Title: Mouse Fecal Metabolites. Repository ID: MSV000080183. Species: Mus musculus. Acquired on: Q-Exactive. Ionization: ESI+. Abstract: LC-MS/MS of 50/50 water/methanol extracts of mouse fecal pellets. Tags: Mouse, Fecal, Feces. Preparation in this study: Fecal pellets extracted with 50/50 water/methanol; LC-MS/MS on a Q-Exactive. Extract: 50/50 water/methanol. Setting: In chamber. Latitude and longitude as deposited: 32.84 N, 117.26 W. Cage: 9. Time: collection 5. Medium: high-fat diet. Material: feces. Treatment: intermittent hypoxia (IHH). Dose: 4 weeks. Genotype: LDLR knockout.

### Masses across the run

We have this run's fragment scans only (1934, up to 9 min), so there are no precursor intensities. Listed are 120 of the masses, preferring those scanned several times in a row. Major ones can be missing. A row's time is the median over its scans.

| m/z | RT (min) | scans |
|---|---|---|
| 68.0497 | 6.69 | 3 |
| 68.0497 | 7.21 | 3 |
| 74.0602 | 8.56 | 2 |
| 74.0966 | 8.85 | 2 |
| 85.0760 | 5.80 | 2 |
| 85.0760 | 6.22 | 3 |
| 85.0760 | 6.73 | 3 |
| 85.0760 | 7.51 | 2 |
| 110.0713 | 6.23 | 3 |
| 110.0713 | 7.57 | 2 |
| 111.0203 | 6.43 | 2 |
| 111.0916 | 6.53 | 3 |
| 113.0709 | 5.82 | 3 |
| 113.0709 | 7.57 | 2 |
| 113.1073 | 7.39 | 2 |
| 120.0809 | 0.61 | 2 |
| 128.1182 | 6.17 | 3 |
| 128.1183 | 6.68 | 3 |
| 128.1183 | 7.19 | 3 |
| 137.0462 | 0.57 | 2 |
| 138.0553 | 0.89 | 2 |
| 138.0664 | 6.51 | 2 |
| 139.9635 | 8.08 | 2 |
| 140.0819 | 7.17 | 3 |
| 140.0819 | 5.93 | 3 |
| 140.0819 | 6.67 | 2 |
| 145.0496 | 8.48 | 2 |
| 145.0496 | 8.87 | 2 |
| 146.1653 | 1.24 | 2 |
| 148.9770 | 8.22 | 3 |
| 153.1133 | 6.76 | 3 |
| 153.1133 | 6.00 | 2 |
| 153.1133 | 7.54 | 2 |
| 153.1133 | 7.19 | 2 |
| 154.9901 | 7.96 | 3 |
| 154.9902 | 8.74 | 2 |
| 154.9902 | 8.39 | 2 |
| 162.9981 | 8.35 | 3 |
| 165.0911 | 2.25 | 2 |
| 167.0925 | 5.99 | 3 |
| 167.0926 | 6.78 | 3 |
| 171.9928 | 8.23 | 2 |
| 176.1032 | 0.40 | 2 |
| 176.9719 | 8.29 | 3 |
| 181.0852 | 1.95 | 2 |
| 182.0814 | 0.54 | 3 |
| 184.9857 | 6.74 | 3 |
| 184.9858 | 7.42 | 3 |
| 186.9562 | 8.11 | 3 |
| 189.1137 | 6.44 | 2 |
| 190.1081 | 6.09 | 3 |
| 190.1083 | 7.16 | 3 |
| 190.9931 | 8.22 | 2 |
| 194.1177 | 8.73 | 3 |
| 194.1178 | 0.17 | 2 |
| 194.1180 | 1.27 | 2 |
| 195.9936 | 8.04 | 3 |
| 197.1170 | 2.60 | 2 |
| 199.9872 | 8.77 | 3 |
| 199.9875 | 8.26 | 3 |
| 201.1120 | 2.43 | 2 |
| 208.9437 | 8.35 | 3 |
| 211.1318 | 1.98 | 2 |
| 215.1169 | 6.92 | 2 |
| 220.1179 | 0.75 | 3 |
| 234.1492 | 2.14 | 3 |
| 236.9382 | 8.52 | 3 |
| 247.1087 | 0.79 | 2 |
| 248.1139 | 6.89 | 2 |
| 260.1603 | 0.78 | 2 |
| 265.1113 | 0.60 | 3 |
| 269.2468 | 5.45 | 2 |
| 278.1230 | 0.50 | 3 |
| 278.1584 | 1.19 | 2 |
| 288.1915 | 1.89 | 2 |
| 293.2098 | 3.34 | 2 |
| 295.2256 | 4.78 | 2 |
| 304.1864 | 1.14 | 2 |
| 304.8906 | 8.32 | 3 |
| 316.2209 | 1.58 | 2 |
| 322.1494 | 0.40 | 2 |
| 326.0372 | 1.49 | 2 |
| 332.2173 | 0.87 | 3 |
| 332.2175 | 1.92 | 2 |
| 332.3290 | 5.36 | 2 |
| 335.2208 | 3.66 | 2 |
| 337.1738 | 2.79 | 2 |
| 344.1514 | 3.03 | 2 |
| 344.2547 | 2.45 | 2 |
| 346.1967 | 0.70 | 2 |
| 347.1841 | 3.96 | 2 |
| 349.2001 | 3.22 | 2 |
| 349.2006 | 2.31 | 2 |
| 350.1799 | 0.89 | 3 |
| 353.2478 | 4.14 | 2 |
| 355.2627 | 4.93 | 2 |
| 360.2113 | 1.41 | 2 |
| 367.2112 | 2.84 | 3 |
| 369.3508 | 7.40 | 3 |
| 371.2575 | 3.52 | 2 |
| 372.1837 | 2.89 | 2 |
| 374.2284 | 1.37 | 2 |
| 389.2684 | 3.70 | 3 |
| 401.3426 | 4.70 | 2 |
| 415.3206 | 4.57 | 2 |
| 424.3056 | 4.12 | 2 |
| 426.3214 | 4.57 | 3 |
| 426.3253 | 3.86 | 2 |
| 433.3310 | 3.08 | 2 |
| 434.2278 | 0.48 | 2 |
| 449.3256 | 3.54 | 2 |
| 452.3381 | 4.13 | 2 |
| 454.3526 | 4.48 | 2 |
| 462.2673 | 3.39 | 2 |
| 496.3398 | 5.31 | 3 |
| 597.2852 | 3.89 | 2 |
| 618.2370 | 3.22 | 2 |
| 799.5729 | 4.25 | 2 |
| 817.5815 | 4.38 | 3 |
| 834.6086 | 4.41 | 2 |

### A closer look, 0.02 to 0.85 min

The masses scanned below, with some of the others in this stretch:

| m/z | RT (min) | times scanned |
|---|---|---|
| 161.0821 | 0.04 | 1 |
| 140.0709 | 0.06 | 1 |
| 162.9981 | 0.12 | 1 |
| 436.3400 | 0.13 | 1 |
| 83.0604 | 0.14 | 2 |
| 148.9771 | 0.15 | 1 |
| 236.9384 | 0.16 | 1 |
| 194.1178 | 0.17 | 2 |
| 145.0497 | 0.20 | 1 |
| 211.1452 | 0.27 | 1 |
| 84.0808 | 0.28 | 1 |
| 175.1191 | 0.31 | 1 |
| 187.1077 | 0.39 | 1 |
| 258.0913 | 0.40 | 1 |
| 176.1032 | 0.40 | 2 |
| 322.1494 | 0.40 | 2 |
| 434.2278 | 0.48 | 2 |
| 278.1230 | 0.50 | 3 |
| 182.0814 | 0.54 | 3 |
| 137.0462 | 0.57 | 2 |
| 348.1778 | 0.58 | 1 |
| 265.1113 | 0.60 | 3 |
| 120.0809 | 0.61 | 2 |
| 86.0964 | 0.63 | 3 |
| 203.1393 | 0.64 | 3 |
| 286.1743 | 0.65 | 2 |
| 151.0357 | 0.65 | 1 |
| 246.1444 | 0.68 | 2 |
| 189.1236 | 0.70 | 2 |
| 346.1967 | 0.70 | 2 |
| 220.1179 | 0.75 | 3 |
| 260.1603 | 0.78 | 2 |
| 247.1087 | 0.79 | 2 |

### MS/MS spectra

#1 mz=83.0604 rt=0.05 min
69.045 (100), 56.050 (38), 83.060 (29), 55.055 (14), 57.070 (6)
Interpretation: Ion C4H7N2+, likely [M+H]+ of C4H6N2; structure open.
Assigned peaks:
  56.050 C3H6N+ loss of HCN
  69.045 C3H5N2+ loss of CH2
  83.060 precursor

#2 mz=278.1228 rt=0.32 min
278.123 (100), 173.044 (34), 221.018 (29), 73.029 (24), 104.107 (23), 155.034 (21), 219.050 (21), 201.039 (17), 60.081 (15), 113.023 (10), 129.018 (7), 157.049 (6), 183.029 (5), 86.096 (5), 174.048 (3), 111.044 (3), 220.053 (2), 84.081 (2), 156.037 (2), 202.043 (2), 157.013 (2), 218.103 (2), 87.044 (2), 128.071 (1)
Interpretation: The ion is C11H20NO7+.
Assigned peaks:
  60.081 C3H10N+
  73.029 C3H5O2+
  84.081 C5H10N+
  86.096 C5H12N+
  87.044 C4H7O2+
  104.107 C5H14NO+
  111.044 C6H7O2+
  113.023 C5H5O3+
  129.018 C5H5O4+
  157.049 C7H9O4+
  173.044 C7H9O5+
  183.029 C8H7O5+
  201.039 C8H9O6+
  218.103 C9H16NO5+ loss of C2H4O2
  219.050 C8H11O7+ loss of C3H9N
  278.123 precursor

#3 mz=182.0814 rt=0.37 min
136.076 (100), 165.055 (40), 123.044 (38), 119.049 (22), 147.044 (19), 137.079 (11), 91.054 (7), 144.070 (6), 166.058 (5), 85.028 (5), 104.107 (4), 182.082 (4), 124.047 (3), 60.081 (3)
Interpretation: Tyrosine, C9H11NO3, [M+H]+, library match (level 2). SMILES NC(Cc1ccc(O)cc1)C(=O)O. Class: Carboxylic acids and derivatives.
Assigned peaks:
  91.054 C7H7+ loss of C2H5NO3
  119.049 C8H7O+ loss of CH5NO2
  123.044 C7H7O2+ loss of C2H5NO
  136.076 C8H10NO+ loss of CH2O2
  147.044 C9H7O2+ loss of H2O + NH3
  165.055 C9H9O3+ loss of NH3
  182.082 precursor

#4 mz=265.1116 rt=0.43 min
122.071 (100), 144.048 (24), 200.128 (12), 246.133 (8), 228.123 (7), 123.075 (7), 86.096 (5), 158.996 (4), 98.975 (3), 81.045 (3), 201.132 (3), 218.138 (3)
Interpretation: The ion is C12H17N4OS+. Likely class: Diazines.
Assigned peaks:
  86.096 C5H12N+
  122.071 C6H8N3+
  144.048 C6H10NOS+

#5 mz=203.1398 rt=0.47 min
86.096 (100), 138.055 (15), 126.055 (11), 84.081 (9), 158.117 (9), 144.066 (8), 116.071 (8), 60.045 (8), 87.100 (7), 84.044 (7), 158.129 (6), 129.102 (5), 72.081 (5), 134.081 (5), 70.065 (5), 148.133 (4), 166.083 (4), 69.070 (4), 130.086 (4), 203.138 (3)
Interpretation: Ion C9H19N2O3+, likely [M+H]+ of C9H18N2O3; structure open. Likely class: Carboxylic acids and derivatives.
Assigned peaks:
  60.045 C2H6NO+
  70.065 C4H8N+
  72.081 C4H10N+
  84.044 C4H6NO+
  84.081 C5H10N+
  86.096 C5H12N+
  116.071 C5H10NO2+ loss of C4H9NO
  126.055 C6H8NO2+
  129.102 C6H13N2O+ loss of C3H6O2
  134.081 C5H12NO3+ loss of C4H7N
  144.066 C6H10NO3+ loss of C3H9N
  148.133 C7H18NO2+ loss of C2HNO
  158.117 C8H16NO2+ loss of CH3NO
  203.138 precursor

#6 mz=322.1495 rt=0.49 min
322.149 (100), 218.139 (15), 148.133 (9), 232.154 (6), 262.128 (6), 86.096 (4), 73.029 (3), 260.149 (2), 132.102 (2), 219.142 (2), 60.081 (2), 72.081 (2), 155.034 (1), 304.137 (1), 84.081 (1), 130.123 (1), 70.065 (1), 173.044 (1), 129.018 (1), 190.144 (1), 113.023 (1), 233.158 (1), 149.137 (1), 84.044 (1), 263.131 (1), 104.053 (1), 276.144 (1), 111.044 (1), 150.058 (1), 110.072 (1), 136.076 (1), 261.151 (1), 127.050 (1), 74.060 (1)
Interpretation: Tentative composition C13H24NO8+.
Assigned peaks:
  60.081 C3H10N+
  70.065 C4H8N+
  72.081 C4H10N+
  73.029 C3H5O2+
  84.044 C4H6NO+
  84.081 C5H10N+
  86.096 C5H12N+
  113.023 C5H5O3+
  129.018 C5H5O4+
  130.123 C7H16NO+
  132.102 C6H14NO2+
  148.133 C7H18NO2+
  155.034 C7H7O4+
  173.044 C7H9O5+
  190.144 C9H20NO3+
  218.139 C10H20NO4+
  232.154 C11H22NO4+ loss of C2H2O4
  260.149 C12H22NO5+ loss of CH2O3
  262.128 C11H20NO6+ loss of C2H4O2
  276.144 C12H22NO6+ loss of CH2O2
  304.137 C13H22NO7+ loss of H2O
  322.149 precursor

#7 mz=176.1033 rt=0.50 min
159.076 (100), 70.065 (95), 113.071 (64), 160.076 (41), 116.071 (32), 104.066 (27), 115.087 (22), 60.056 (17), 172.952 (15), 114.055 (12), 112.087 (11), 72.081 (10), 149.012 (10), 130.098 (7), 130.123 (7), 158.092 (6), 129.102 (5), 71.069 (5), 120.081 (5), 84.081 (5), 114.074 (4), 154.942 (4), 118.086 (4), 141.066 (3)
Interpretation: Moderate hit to Citrulline, NC(=O)NCCCC(N)C(=O)O; C6H13N3O3 as [M+H]+. The formula is firmer than the structure. Class: Carboxylic acids and derivatives.
Assigned peaks:
  70.065 C4H8N+
  113.071 C5H9N2O+ loss of CH5NO2
  114.055 C5H8NO2+ loss of CH6N2O
  115.087 C5H11N2O+ loss of CH3NO2
  116.071 C5H10NO2+ loss of CH4N2O
  130.098 C5H12N3O+ loss of CH2O2
  141.066 C6H9N2O2+ loss of H2O + NH3
  159.076 C6H11N2O3+ loss of NH3

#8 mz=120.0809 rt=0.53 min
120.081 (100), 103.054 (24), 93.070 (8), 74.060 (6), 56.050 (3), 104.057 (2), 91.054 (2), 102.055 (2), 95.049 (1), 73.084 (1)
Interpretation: The ion is C8H10N+.
Assigned peaks:
  56.050 C3H6N+ loss of C5H4
  91.054 C7H7+ loss of CH3N
  93.070 C7H9+ loss of HCN
  103.054 C8H7+ loss of NH3
  120.081 precursor

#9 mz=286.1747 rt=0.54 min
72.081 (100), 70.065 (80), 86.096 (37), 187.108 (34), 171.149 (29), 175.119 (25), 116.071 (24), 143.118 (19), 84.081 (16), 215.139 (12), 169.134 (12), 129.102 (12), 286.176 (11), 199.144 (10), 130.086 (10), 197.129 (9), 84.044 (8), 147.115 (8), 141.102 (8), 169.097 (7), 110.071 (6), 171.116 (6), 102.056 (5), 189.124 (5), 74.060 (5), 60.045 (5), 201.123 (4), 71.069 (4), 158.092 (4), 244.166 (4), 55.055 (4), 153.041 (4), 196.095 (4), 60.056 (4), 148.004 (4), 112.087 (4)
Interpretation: Ion C13H24N3O4+, likely [M+H]+ of C13H23N3O4; structure open. Likely class: Carboxylic acids and derivatives.
Assigned peaks:
  55.055 C4H7+
  60.045 C2H6NO+
  70.065 C4H8N+
  72.081 C4H10N+
  74.060 C3H8NO+
  84.044 C4H6NO+
  84.081 C5H10N+
  86.096 C5H12N+
  102.056 C4H8NO2+
  110.071 C5H8N3+
  116.071 C5H10NO2+
  129.102 C6H13N2O+
  130.086 C6H12NO2+
  141.102 C7H13N2O+
  143.118 C7H15N2O+
  158.092 C6H12N3O2+
  169.097 C8H13N2O2+
  169.134 C9H17N2O+
  171.149 C9H19N2O+
  187.108 C8H15N2O3+ loss of C5H9NO
  189.124 C8H17N2O3+ loss of C5H7NO
  197.129 C10H17N2O2+ loss of C3H7NO2
  199.144 C10H19N2O2+ loss of C3H5NO2
  201.123 C9H17N2O3+ loss of C4H7NO
  215.139 C10H19N2O3+ loss of C3H5NO
  244.166 C11H22N3O3+ loss of C2H2O
  286.176 precursor

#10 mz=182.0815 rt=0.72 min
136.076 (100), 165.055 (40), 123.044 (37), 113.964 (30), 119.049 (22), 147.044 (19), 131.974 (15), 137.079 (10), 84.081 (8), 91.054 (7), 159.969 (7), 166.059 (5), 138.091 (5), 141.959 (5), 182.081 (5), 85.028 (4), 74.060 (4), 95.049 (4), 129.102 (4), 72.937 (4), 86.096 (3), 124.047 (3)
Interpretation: C9H11NO3, [M+H]+: Tyrosine or an isomer (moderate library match). O=C(O)C(N)Cc1ccc(O)cc1. Compound class: Carboxylic acids and derivatives.
Assigned peaks:
  91.054 C7H7+ loss of C2H5NO3
  95.049 C6H7O+ loss of C3H5NO2
  119.049 C8H7O+ loss of CH5NO2
  123.044 C7H7O2+ loss of C2H5NO
  136.076 C8H10NO+ loss of CH2O2
  147.044 C9H7O2+ loss of H2O + NH3
  165.055 C9H9O3+ loss of NH3
  182.081 precursor

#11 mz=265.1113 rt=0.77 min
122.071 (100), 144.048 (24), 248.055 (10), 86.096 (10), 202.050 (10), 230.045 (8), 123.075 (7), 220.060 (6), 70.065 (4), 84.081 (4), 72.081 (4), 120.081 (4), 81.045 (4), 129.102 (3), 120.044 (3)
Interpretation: The ion is C12H17N4OS+. Likely class: Diazines.
Assigned peaks:
  70.065 C4H8N+
  84.081 C5H10N+
  86.096 C5H12N+
  122.071 C6H8N3+
  144.048 C6H10NOS+

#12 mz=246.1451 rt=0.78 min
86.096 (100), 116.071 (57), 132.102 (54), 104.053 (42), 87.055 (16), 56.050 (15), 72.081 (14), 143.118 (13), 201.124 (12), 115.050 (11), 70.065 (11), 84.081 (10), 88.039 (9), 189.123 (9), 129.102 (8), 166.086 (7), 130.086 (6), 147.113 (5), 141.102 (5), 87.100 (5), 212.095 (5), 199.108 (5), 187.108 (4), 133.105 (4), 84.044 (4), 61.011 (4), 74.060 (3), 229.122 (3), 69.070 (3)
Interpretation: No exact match. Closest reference: aspartylleucine, CC(C)CC(NC(=O)C(N)CC(=O)O)C(=O)O ([M+H]+ 247.1288), shifted by -0.9840 (+HN -O). Ion C10H20N3O4+, neutral C10H19N3O4. The scaffold is a hypothesis.
Assigned peaks:
  56.050 C3H6N+
  69.070 C5H9+
  70.065 C4H8N+
  72.081 C4H10N+
  74.060 C3H8NO+
  84.044 C4H6NO+
  84.081 C5H10N+
  86.096 C5H12N+
  87.055 C3H7N2O+
  88.039 C3H6NO2+
  115.050 C4H7N2O2+
  116.071 C5H10NO2+
  129.102 C6H13N2O+
  132.102 C6H14NO2+
  141.102 C7H13N2O+
  143.118 C7H15N2O+
  166.086 C9H12NO2+
  187.108 C8H15N2O3+ loss of C2H5NO
  189.123 C8H17N2O3+ loss of C2H3NO
  201.124 C9H17N2O3+ loss of CH3NO

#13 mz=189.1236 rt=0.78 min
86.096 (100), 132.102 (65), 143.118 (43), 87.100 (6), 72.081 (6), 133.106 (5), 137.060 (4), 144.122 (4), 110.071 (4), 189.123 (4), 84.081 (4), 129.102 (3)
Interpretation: Ion C8H17N2O3+, likely [M+H]+ of C8H16N2O3; structure open. Likely class: Carboxylic acids and derivatives.
Candidates for C8H16N2O3 [M+H]+, with the chance of each:
  Gly-Ile, CCC(C)C(NC(=O)CN)C(=O)O (0.15)
  Gly-Leu, CC(C)CC(NC(=O)CN)C(=O)O (0.12)
  other (0.73)
Assigned peaks:
  72.081 C4H10N+
  86.096 C5H12N+
  132.102 C6H14NO2+ loss of C2H3NO
  143.118 C7H15N2O+ loss of CH2O2
  189.123 precursor

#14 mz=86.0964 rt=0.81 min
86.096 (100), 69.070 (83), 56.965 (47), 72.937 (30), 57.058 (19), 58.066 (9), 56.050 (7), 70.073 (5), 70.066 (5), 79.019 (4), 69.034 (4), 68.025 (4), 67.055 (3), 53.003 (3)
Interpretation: The ion is C5H12N+. Possibly formed in the source.
Assigned peaks:
  56.050 C3H6N+ loss of C2H6
  58.066 C3H8N+ loss of C2H4
  69.070 C5H9+ loss of NH3
  70.066 C4H8N+ loss of CH4
  86.096 precursor

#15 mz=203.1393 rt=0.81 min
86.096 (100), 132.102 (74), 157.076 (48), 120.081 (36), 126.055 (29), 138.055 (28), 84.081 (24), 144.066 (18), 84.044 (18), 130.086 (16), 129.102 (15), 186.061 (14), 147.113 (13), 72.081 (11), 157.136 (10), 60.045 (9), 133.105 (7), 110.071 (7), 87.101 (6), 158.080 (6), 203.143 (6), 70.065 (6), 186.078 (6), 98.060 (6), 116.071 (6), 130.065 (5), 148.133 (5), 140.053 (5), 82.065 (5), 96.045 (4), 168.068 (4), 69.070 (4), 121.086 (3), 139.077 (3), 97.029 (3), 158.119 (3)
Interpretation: Ion C9H19N2O3+, likely [M+H]+ of C9H18N2O3; structure open. Likely class: Carboxylic acids and derivatives.
Candidates for C9H18N2O3 [M+H]+, with the chance of each:
  Ala-Ile, CCC(C)C(NC(=O)C(C)N)C(=O)O (0.07)
  Ala-Leu, CC(C)CC(NC(=O)C(C)N)C(=O)O (0.06)
  other (0.87)
Assigned peaks:
  60.045 C2H6NO+
  69.070 C5H9+
  70.065 C4H8N+
  72.081 C4H10N+
  82.065 C5H8N+
  84.044 C4H6NO+
  84.081 C5H10N+
  86.096 C5H12N+
  96.045 C5H6NO+
  98.060 C5H8NO+
  116.071 C5H10NO2+ loss of C4H9NO
  120.081 C8H10N+
  126.055 C6H8NO2+
  129.102 C6H13N2O+ loss of C3H6O2
  130.086 C6H12NO2+ loss of C3H7NO
  132.102 C6H14NO2+ loss of C3H5NO
  144.066 C6H10NO3+ loss of C3H9N
  147.113 C6H15N2O2+ loss of C3H4O
  148.133 C7H18NO2+ loss of C2HNO

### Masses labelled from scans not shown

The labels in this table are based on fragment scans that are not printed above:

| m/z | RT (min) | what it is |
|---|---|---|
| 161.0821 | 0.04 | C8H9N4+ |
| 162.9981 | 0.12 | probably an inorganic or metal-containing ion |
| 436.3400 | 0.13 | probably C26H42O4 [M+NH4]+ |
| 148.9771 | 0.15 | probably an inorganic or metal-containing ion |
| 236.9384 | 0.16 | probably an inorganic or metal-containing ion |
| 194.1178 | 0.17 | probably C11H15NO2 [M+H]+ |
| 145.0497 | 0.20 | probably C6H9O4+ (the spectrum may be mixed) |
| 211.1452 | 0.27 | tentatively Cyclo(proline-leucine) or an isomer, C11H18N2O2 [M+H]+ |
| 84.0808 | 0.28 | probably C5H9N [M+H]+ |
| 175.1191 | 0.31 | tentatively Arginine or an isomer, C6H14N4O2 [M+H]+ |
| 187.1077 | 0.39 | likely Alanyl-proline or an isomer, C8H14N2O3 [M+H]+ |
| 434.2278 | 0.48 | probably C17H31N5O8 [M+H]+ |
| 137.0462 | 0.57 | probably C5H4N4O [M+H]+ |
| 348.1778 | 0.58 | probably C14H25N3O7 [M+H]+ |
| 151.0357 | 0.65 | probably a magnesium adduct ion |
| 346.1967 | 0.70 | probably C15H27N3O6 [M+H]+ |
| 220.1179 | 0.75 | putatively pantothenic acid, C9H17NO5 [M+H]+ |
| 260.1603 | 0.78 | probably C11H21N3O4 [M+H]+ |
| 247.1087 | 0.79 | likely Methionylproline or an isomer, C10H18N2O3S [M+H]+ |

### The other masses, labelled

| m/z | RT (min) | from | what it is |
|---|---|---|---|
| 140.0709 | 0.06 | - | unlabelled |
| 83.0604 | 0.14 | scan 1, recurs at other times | probably C4H6N2 [M+H]+ (perhaps background, or a peak's tail) |
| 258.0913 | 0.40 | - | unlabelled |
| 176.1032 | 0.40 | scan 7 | tentatively Citrulline or an isomer, C6H13N3O3 [M+H]+ |
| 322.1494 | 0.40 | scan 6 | tentatively C13H24NO8+ |
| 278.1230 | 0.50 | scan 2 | C11H20NO7+ |
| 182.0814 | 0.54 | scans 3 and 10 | putatively Tyrosine, C9H11NO3 [M+H]+ |
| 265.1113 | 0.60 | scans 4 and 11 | C12H17N4OS+ |
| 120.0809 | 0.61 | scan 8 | C8H10N+ |
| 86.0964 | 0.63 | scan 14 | C5H12N+ |
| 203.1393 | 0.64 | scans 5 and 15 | probably C9H18N2O3 [M+H]+ |
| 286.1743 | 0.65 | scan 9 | probably C13H23N3O4 [M+H]+ |
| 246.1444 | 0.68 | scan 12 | probably C10H19N3O4 [M+H]+ |
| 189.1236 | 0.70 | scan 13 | probably C8H16N2O3 [M+H]+ |